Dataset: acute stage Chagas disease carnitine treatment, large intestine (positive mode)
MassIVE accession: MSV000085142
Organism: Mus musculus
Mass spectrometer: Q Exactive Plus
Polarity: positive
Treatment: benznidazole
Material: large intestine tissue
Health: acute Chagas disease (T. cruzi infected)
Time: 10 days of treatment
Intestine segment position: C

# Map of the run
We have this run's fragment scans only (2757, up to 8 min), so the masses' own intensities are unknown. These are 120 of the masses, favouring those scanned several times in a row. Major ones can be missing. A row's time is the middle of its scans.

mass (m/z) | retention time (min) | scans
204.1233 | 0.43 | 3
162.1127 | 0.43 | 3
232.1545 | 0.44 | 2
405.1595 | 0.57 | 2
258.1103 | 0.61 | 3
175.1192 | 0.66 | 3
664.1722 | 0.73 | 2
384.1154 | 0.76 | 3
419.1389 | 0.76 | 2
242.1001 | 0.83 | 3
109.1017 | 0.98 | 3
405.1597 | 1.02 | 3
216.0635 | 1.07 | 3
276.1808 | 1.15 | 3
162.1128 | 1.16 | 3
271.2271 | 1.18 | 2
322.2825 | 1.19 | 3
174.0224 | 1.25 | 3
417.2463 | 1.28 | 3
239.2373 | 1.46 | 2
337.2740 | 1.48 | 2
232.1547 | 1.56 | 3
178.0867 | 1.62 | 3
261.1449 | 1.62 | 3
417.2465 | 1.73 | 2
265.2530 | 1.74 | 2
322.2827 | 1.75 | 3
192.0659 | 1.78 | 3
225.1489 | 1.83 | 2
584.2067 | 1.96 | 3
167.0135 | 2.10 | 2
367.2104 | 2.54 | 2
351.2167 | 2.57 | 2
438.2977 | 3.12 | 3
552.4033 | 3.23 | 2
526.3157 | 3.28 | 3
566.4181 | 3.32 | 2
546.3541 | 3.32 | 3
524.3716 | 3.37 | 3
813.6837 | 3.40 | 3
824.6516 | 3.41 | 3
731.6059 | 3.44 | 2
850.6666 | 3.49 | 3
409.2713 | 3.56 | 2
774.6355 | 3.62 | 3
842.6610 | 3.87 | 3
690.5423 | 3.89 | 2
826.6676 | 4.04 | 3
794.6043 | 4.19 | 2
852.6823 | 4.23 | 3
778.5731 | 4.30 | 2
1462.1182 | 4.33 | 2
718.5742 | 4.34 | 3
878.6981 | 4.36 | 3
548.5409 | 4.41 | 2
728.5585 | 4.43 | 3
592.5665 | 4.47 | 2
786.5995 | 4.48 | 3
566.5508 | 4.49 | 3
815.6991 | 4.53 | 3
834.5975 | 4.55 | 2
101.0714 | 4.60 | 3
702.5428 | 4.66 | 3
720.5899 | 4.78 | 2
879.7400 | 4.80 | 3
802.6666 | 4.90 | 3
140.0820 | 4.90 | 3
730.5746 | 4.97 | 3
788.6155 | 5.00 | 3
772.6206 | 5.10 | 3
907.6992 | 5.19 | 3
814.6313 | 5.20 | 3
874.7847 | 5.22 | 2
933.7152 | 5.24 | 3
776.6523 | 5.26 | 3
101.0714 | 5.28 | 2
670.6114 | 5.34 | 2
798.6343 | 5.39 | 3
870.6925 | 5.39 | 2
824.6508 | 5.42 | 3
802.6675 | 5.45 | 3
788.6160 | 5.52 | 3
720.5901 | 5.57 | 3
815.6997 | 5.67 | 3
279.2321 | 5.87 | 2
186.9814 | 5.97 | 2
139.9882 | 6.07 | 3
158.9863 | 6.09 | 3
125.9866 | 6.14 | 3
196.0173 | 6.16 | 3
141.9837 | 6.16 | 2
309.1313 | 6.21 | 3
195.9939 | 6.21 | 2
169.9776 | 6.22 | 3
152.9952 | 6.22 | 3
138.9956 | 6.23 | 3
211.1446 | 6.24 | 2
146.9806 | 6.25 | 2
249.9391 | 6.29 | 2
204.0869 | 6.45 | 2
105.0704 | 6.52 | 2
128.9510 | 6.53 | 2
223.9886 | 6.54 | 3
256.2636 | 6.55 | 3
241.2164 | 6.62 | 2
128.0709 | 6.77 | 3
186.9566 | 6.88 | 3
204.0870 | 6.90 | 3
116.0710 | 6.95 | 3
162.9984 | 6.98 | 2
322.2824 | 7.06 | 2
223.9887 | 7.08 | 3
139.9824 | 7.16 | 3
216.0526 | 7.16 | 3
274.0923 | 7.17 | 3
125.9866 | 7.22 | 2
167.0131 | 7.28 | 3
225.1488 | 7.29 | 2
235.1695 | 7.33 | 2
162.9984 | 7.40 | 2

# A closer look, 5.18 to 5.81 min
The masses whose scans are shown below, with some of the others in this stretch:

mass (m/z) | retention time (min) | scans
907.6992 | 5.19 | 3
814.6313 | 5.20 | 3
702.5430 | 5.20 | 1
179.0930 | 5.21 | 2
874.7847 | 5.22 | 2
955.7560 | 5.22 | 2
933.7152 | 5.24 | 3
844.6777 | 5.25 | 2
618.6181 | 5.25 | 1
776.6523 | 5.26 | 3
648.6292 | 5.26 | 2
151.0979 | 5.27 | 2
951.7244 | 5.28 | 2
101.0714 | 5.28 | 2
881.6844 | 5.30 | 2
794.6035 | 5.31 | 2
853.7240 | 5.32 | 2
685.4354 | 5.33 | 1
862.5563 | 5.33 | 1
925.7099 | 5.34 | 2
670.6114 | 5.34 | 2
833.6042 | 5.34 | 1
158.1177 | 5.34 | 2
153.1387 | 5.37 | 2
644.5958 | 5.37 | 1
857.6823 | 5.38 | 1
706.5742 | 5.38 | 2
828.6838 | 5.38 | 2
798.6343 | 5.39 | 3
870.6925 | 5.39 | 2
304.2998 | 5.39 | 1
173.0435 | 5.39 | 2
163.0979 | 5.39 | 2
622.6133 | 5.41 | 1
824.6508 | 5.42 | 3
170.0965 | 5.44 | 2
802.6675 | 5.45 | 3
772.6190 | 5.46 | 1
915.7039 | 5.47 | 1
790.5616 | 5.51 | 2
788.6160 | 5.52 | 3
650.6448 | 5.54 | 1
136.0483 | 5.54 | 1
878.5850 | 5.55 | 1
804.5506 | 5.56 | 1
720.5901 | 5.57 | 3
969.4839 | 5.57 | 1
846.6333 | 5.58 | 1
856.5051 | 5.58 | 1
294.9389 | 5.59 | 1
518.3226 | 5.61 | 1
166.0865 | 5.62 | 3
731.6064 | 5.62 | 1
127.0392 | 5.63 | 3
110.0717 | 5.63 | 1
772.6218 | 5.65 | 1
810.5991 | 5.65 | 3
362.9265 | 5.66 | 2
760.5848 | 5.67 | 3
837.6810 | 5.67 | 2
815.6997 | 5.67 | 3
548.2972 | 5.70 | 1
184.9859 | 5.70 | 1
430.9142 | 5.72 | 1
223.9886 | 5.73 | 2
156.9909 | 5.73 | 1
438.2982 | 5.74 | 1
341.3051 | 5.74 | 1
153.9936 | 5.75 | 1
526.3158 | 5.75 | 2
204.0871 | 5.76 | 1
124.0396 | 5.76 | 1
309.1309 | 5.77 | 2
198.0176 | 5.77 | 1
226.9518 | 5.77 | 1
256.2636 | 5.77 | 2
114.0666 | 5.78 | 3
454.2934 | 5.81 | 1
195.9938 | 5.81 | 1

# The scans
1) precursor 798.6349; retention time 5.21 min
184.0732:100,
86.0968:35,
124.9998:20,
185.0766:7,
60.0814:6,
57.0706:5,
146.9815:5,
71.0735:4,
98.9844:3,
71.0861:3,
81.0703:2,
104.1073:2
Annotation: Probably PC O-38:3, C46H88NO7P, as [M+H]+. A better scan would help confirm this. Estimated probability 0.81.
Peaks: 57.0706 C4H9+; 60.0814 C3H10N+; 86.0968 C5H12N+; 124.9998 C2H6O4P+; 184.0732 C5H15NO4P+

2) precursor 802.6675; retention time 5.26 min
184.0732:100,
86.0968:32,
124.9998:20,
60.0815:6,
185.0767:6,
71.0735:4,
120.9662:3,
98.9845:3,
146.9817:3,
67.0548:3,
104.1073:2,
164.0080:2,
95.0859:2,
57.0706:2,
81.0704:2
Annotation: Low-mass fragments fit 86.0968 C5H12N+, 60.0815 C3H10N+.

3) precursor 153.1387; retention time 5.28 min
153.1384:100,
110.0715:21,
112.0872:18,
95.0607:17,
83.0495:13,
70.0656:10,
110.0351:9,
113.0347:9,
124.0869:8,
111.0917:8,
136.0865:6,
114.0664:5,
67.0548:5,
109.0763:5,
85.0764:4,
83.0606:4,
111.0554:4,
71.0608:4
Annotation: Ion formula probably C9H17N2+. A better scan would help confirm this.

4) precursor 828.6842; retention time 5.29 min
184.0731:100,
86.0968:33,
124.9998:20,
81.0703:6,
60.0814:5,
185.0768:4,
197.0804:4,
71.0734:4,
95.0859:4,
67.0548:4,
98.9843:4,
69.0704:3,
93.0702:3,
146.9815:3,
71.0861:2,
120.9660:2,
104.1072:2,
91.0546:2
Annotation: Likely formula C48H94NO7P ([M+H]+, ion C48H95NO7P+). Estimated probability 0.77.
Peaks: 60.0814 C3H10N+; 81.0703 C6H9+; 86.0968 C5H12N+; 95.0859 C7H11+; 124.9998 C2H6O4P+; 184.0731 C5H15NO4P+; 197.0804 C10H13O4+

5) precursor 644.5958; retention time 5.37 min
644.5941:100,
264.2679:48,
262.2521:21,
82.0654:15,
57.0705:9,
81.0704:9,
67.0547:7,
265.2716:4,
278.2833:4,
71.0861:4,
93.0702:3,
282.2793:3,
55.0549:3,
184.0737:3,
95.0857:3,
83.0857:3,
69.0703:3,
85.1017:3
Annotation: A weak lead: Cer 40:1;O2, C40H79NO3, [M+Na]+. Estimated probability 0.55.
Peaks: 55.0549 C4H7+; 57.0705 C4H9+; 67.0547 C5H7+; 69.0703 C5H9+; 71.0861 C5H11+; 81.0704 C6H9+; 82.0654 C5H8N+; 83.0857 C6H11+; 85.1017 C6H13+; 93.0702 C7H9+; 95.0857 C7H11+; 282.2793 C18H36NO+; 644.5941 precursor

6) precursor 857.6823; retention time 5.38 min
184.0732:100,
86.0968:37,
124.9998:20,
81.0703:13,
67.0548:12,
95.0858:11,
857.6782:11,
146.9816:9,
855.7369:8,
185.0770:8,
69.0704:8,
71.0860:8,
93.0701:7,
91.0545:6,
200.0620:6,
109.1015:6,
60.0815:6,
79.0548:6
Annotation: Low-mass fragments fit 109.1015 C8H13+, 95.0858 C7H11+, 93.0701 C7H9+, 91.0545 C7H7+, 86.0968 C5H12N+, 81.0703 C6H9+, 79.0548 C6H7+, 71.0860 C5H11+, 69.0704 C5H9+, 67.0548 C5H7+, 60.0815 C3H10N+.

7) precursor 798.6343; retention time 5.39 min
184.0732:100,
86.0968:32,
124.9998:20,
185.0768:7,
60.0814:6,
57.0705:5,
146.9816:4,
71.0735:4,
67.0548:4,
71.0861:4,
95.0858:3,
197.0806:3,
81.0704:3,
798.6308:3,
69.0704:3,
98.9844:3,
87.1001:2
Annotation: Probably PC O-38:3, C46H88NO7P, as [M+H]+. A better scan would help confirm this. Estimated probability 0.79.
Peaks: 57.0705 C4H9+; 60.0814 C3H10N+; 86.0968 C5H12N+; 124.9998 C2H6O4P+; 184.0732 C5H15NO4P+; 798.6308 precursor

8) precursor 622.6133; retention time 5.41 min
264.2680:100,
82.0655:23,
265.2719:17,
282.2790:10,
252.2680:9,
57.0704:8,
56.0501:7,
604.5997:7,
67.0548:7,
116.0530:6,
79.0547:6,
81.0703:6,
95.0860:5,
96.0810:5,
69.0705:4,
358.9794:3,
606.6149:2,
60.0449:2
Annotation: Appears at about the same time as scan 5, and together they fit one molecule, C40H79NO3, as [M+Na]+ there and [M+H]+ here. [M+H]+ of Cer 18:1;O2/22:0, C40H79NO3 (rule-based lipid annotation).
Peaks: 56.0501 C3H6N+; 57.0704 C4H9+; 67.0548 C5H7+; 69.0705 C5H9+; 79.0547 C6H7+; 81.0703 C6H9+; 82.0655 C5H8N+; 95.0860 C7H11+; 96.0810 C6H10N+; 252.2680 C17H34N+; 264.2680 C18H34N+; 282.2790 C18H36NO+

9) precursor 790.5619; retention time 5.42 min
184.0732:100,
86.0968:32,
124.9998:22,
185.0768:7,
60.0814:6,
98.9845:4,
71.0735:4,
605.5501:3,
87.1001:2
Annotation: A weak lead: PC 34:2;O2, C42H80NO10P, [M+H]+. Estimated probability 0.63.
Peaks: 60.0814 C3H10N+; 86.0968 C5H12N+; 124.9998 C2H6O4P+; 184.0732 C5H15NO4P+

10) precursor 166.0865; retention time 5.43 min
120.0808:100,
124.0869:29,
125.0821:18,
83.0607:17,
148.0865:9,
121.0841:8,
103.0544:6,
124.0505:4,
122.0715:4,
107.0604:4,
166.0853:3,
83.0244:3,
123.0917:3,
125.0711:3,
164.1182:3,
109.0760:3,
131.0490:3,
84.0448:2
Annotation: Likely Phenylalanine, NC(Cc1ccccc1)C(=O)O (C9H11NO2, [M+H]+). Estimated probability 0.88. Class: Carboxylic acids and derivatives.
Candidates for C9H11NO2 [M+H]+, with the chance of each: Phenylalanine, NC(Cc1ccccc1)C(=O)O 88%; something else 12%
Peaks: 103.0544 C8H7+; 120.0808 C8H10N+ phenylalanine immonium; 166.0853 precursor

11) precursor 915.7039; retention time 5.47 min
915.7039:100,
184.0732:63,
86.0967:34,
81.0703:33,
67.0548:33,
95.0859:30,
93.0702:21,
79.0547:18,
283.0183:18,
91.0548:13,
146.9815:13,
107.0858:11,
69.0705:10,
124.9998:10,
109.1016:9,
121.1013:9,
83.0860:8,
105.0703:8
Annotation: Low-mass fragments fit 121.1013 C9H13+, 109.1016 C8H13+, 107.0858 C8H11+, 105.0703 C8H9+, 95.0859 C7H11+, 93.0702 C7H9+, 91.0548 C7H7+, 86.0967 C5H12N+, 83.0860 C6H11+, 81.0703 C6H9+, 79.0547 C6H7+, 69.0705 C5H9+, 67.0548 C5H7+. Possible markers: 91.0548 (benzyl or tropylium).

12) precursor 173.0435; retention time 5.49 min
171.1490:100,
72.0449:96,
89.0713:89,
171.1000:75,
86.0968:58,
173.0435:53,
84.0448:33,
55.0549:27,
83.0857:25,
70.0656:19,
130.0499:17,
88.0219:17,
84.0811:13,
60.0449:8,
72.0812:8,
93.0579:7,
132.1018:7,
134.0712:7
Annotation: Ion formula probably C6H6N4NaO+. Another ion of the same compound would help confirm this. Some main peaks are unassigned, so the spectrum may be mixed.

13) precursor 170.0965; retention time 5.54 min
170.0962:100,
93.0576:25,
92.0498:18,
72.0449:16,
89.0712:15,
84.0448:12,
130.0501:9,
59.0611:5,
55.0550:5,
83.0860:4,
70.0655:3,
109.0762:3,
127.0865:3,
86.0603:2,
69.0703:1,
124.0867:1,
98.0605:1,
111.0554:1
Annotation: The ion is C12H12N+.

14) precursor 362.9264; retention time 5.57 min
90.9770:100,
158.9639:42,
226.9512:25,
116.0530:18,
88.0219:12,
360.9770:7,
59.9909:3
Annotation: Reads as salt cluster ion. Estimated probability 0.80.

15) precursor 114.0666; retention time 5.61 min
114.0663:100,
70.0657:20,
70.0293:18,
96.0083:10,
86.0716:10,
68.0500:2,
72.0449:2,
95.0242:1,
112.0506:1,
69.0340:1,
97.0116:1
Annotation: Likely formula C4H7N3O ([M+H]+, ion C4H8N3O+).

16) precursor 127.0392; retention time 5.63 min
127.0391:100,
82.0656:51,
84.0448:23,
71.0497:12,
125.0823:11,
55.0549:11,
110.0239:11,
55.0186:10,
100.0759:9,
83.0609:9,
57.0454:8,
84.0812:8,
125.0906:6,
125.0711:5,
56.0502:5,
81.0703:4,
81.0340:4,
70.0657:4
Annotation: Low-mass fragments fit 81.0340 C5H5O+, 71.0497 C4H7O+, 57.0454 C2H5N2+, 55.0549 C4H7+, 55.0186 C3H3O+.

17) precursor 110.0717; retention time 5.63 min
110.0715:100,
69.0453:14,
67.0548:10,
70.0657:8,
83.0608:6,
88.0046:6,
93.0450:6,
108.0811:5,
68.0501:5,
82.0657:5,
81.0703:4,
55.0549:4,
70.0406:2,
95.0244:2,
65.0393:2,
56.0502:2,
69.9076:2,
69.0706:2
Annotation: The ion is C5H8N3+. Estimated probability 0.95.
Peaks: 55.0549 C4H7+; 56.0502 C3H6N+; 68.0501 C4H6N+; 69.0453 C3H5N2+; 70.0657 C4H8N+; 83.0608 C4H7N2+; 93.0450 C5H5N2+; 110.0715 precursor

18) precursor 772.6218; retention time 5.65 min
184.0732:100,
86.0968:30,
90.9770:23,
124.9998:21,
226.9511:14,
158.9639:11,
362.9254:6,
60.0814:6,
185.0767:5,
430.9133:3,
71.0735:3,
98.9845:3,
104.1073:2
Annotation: Lipid: PC O-36:2 (C44H86NO7P, [M+H]+).
Peaks: 60.0814 C3H10N+; 86.0968 C5H12N+; 124.9998 C2H6O4P+; 184.0732 C5H15NO4P+

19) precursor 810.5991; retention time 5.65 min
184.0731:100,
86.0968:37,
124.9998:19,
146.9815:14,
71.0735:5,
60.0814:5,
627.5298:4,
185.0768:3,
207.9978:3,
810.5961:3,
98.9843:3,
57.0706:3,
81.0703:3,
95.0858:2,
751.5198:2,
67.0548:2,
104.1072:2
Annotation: Likely formula C46H84NO8P ([M+H]+, ion C46H85NO8P+). Estimated probability 0.94. Class: Glycerophospholipids.
Peaks: 60.0814 C3H10N+; 86.0968 C5H12N+; 124.9998 C2H6O4P+; 184.0731 C5H15NO4P+; 810.5961 precursor

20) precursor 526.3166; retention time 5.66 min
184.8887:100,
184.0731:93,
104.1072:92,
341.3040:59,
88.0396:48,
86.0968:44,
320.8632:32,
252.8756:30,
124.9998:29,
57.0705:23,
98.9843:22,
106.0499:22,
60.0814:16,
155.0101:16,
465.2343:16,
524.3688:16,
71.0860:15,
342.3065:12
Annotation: The ion is C24H49NO9P+. Estimated probability 0.97. Class: Glycerophospholipids.
Peaks: 57.0705 C4H9+; 60.0814 C3H10N+; 71.0860 C5H11+; 86.0968 C5H12N+; 88.0396 C3H6NO2+; 98.9843 H4O4P+; 104.1072 C5H14NO+; 106.0499 C3H8NO3+; 124.9998 C2H6O4P+; 155.0101 C3H8O5P+; 184.0731 C5H15NO4P+; 341.3040 C21H41O3+

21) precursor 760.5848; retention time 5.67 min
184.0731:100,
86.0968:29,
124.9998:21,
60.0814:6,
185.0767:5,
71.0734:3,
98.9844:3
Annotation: PC 34:1, C42H82NO8P, [M+H]+; phosphatidylcholine by its class-specific fragments. Sum composition; the individual chains are not resolved.
Peaks: 60.0814 C3H10N+; 86.0968 C5H12N+; 124.9998 C2H6O4P+; 184.0731 C5H15NO4P+

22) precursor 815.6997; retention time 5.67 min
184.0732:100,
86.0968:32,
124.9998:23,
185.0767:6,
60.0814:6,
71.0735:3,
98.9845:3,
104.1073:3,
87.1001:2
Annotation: Lipid: SM 42:1;O2 (C47H95N2O6P, [M+H]+).
Peaks: 60.0814 C3H10N+; 86.0968 C5H12N+; 124.9998 C2H6O4P+; 184.0732 C5H15NO4P+

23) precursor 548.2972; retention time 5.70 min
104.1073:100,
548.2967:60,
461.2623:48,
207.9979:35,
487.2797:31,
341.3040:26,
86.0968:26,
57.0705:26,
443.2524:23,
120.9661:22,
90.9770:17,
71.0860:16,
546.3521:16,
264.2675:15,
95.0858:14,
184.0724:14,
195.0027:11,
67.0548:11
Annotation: Probably LPS 18:0, C24H48NO9P, as [M+Na]+. Estimated probability 0.82.
Peaks: 57.0705 C4H9+; 67.0548 C5H7+; 71.0860 C5H11+; 86.0968 C5H12N+; 95.0858 C7H11+; 104.1073 C5H14NO+; 195.0027 C3H9NaO6P+; 207.9979 C3H8NNaO6P+; 264.2675 C16H35NNa+; 341.3040 C21H41O3+; 487.2797 C23H45NaO7P+; 548.2967 precursor

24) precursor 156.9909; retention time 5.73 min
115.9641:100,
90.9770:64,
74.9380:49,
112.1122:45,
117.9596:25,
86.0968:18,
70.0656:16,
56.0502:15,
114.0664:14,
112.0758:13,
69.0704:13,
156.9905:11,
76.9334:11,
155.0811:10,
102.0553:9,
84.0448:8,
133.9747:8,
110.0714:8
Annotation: Reads as inorganic or metal-containing ion. A better scan would help confirm this. Estimated probability 0.78.

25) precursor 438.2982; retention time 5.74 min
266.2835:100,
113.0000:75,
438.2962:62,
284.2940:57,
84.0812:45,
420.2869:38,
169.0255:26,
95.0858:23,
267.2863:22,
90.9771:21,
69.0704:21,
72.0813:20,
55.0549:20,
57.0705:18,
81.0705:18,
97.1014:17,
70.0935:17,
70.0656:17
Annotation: The ion is C21H45NO6P+. Estimated probability 1.00.
Peaks: 55.0549 C4H7+; 57.0705 C4H9+; 69.0704 C5H9+; 70.0656 C4H8N+; 72.0813 C4H10N+; 81.0705 C6H9+; 84.0812 C5H10N+; 95.0858 C7H11+; 97.1014 C7H13+; 113.0000 CH6O4P+; 169.0255 C4H10O5P+; 266.2835 C18H36N+; 284.2940 C18H38NO+; 420.2869 C21H43NO5P+; 438.2962 precursor

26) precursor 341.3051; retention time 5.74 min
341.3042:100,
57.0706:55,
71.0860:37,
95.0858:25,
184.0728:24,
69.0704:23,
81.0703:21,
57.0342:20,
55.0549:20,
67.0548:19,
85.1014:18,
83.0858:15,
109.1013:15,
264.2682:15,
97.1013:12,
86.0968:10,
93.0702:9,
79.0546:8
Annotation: Low-mass fragments fit 109.1013 C8H13+, 97.1013 C7H13+, 95.0858 C7H11+, 93.0702 C7H9+, 86.0968 C5H12N+, 85.1014 C6H13+, 83.0858 C6H11+, 81.0703 C6H9+, 79.0546 C6H7+, 71.0860 C5H11+, 69.0704 C5H9+, 67.0548 C5H7+, 57.0706 C4H9+, 57.0342 C3H5O+, 55.0549 C4H7+.

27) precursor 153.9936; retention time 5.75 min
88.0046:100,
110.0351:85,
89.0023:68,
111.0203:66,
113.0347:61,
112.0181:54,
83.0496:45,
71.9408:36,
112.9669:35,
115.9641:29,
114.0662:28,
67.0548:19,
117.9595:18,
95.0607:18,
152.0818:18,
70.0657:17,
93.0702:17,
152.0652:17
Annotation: No annotation.

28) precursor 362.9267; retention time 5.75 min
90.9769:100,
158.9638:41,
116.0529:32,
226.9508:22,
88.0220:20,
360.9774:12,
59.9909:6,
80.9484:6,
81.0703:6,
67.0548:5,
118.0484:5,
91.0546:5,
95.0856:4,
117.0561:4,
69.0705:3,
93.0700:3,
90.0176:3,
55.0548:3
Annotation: Reads as salt cluster ion. Estimated probability 0.80.

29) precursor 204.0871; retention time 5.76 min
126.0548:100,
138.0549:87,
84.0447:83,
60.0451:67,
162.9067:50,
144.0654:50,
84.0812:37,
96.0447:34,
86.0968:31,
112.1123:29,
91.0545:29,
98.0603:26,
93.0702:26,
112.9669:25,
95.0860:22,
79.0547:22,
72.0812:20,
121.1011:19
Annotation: [M+H-H2O]+ of C8H15NO6; best candidate, uncertain: N-acetylglucosamine, CC(=O)NC1C(O)OC(CO)C(O)C1O. Estimated probability 0.69.
Candidates for C8H15NO6 [M+H-H2O]+, with the chance of each: N-acetylglucosamine, CC(=O)NC1C(O)OC(CO)C(O)C1O 69%; N-Acetyl-D-Mannosamine, CC(=O)NC(C=O)C(O)C(O)C(O)CO 11%; something else 20%
Peaks: 60.0451 C2H6NO+; 72.0812 C4H10N+; 79.0547 C6H7+; 84.0447 C4H6NO+; 84.0812 C5H10N+; 86.0968 C5H12N+; 91.0545 C7H7+; 93.0702 C7H9+; 95.0860 C7H11+; 96.0447 C5H6NO+; 98.0603 C5H8NO+; 126.0548 C6H8NO2+; 138.0549 C7H8NO2+; 144.0654 C6H10NO3+

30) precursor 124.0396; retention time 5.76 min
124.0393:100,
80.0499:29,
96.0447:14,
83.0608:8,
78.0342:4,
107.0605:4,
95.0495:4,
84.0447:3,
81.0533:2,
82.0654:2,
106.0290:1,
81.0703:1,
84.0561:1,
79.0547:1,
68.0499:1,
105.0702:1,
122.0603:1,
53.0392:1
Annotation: Tentatively nicotinic acid, O=C(O)c1cccnc1 or a related isomer (C6H5NO2, [M+H]+). Estimated probability 0.70. Class: Pyridines and derivatives.
Candidates for C6H5NO2 [M+H]+, with the chance of each: nicotinic acid, O=C(O)c1cccnc1 44%; something else 56%
Peaks: 78.0342 C5H4N+; 80.0499 C5H6N+; 96.0447 C5H6NO+; 106.0290 C6H4NO+; 124.0393 precursor

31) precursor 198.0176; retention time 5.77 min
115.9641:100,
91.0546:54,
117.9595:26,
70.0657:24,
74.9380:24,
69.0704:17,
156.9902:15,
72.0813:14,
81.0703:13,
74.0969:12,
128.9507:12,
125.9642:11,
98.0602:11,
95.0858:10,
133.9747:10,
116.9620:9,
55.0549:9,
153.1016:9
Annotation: Reads as inorganic or metal-containing ion. A better scan would help confirm this. Estimated probability 0.78.

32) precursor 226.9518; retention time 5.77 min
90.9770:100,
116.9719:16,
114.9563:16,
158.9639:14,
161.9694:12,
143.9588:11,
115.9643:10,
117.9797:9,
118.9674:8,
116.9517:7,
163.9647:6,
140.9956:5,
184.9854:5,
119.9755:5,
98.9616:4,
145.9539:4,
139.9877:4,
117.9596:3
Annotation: Reads as salt cluster ion. Estimated probability 0.80.

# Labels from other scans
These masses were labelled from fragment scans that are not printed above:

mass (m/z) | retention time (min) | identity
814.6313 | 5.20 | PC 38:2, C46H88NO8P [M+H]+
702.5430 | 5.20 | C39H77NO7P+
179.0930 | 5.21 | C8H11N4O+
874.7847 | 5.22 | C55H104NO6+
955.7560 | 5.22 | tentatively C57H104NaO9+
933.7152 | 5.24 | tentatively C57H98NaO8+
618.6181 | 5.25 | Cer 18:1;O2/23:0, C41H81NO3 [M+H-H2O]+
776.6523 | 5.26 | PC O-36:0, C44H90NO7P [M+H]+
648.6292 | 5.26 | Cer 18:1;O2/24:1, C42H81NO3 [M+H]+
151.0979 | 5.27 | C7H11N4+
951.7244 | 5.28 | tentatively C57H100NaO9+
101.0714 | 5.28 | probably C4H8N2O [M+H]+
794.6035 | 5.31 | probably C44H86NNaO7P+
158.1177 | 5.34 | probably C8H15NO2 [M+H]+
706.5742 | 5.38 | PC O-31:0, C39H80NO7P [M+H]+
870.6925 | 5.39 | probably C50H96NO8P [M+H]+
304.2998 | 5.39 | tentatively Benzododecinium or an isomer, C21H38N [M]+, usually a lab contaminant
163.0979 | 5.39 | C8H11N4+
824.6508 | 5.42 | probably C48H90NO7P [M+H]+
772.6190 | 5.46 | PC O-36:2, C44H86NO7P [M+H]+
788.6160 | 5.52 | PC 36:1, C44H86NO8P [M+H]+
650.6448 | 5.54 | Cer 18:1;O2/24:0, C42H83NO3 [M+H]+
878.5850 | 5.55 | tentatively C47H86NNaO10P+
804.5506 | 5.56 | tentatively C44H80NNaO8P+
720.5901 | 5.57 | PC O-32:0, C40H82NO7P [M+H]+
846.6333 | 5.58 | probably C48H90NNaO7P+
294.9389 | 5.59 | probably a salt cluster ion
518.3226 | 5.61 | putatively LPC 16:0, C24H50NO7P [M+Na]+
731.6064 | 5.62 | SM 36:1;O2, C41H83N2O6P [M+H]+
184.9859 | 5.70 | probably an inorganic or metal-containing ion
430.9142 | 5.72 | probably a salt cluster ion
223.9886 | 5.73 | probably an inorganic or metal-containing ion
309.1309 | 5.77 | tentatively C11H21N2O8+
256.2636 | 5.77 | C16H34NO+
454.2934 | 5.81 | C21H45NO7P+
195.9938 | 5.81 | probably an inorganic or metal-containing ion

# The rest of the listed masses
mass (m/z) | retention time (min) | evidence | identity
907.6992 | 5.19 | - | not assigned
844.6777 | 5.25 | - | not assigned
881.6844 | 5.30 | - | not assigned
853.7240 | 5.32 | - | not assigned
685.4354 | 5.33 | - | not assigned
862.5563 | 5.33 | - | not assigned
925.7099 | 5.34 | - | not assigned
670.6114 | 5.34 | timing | probably [M+Na]+ of the molecule that gives 648.6292 (Cer 18:1;O2/24:1)
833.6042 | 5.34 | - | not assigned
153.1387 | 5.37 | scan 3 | tentatively C9H17N2+
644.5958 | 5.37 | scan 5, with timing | probably [M+Na]+ of the molecule that gives 622.6133 (Cer 18:1;O2/22:0)
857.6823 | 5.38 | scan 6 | not assigned
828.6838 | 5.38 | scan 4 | probably C48H94NO7P [M+H]+
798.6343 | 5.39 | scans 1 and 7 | likely PC O-38:3, C46H88NO7P [M+H]+
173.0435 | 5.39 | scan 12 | tentatively C6H6N4NaO+ (the spectrum may be mixed)
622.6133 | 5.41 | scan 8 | Cer 18:1;O2/22:0, C40H79NO3 [M+H]+
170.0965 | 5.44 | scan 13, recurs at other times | probably C12H12N+ (perhaps background, or a peak's tail)
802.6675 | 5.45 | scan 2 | not assigned
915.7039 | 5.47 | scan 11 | not assigned
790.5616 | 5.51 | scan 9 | tentatively PC 34:2;O2, C42H80NO10P [M+H]+
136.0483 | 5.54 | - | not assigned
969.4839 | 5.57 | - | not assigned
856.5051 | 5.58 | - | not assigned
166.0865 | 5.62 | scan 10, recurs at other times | likely Phenylalanine, C9H11NO2 [M+H]+ (perhaps background, or a peak's tail)
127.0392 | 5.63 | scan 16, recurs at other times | not assigned (perhaps background, or a peak's tail)
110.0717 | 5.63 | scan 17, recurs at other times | C5H8N3+ (perhaps background, or a peak's tail)
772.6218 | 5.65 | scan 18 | PC O-36:2, C44H86NO7P [M+H]+
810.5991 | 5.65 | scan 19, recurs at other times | probably C46H84NO8P [M+H]+ (perhaps background, or a peak's tail)
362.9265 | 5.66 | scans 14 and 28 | probably a salt cluster ion
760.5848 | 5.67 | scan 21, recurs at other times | PC 34:1, C42H82NO8P [M+H]+ (perhaps background, or a peak's tail)
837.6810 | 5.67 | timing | probably [M+Na]+ of the molecule that gives 815.6997 (SM 42:1;O2)
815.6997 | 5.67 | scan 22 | SM 42:1;O2, C47H95N2O6P [M+H]+
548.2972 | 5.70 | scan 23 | likely LPS 18:0, C24H48NO9P [M+Na]+
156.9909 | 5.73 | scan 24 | probably an inorganic or metal-containing ion
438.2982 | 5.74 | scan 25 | C21H45NO6P+
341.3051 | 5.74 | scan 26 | not assigned
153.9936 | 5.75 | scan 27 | not assigned
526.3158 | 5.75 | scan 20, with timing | probably [M+H]+ of the molecule that gives 548.2972 (likely LPS 18:0)
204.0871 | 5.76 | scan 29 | tentatively N-acetylglucosamine, C8H15NO6 [M+H-H2O]+
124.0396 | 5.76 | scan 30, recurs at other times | tentatively nicotinic acid or an isomer, C6H5NO2 [M+H]+ (perhaps background, or a peak's tail)
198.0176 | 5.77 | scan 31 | probably an inorganic or metal-containing ion
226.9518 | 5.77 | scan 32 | probably a salt cluster ion
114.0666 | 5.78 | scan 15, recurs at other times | probably C4H7N3O [M+H]+ (perhaps background, or a peak's tail)

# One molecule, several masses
- At 5.26 min, 2 masses probably come from one molecule, Cer 18:1;O2/24:1 (C42H81NO3): 648.6292 [M+H]+ and 670.6114 [M+Na]+.
- At 5.41 min, 2 masses probably come from one molecule, Cer 18:1;O2/22:0 (C40H79NO3): 622.6133 [M+H]+ and 644.5958 [M+Na]+.
- At 5.67 min, 2 masses probably come from one molecule, SM 42:1;O2 (C47H95N2O6P): 815.6997 [M+H]+ and 837.6810 [M+Na]+.
- At 5.70 min, 2 masses probably come from one molecule, likely LPS 18:0 (C24H48NO9P): 548.2972 [M+Na]+ and 526.3158 [M+H]+.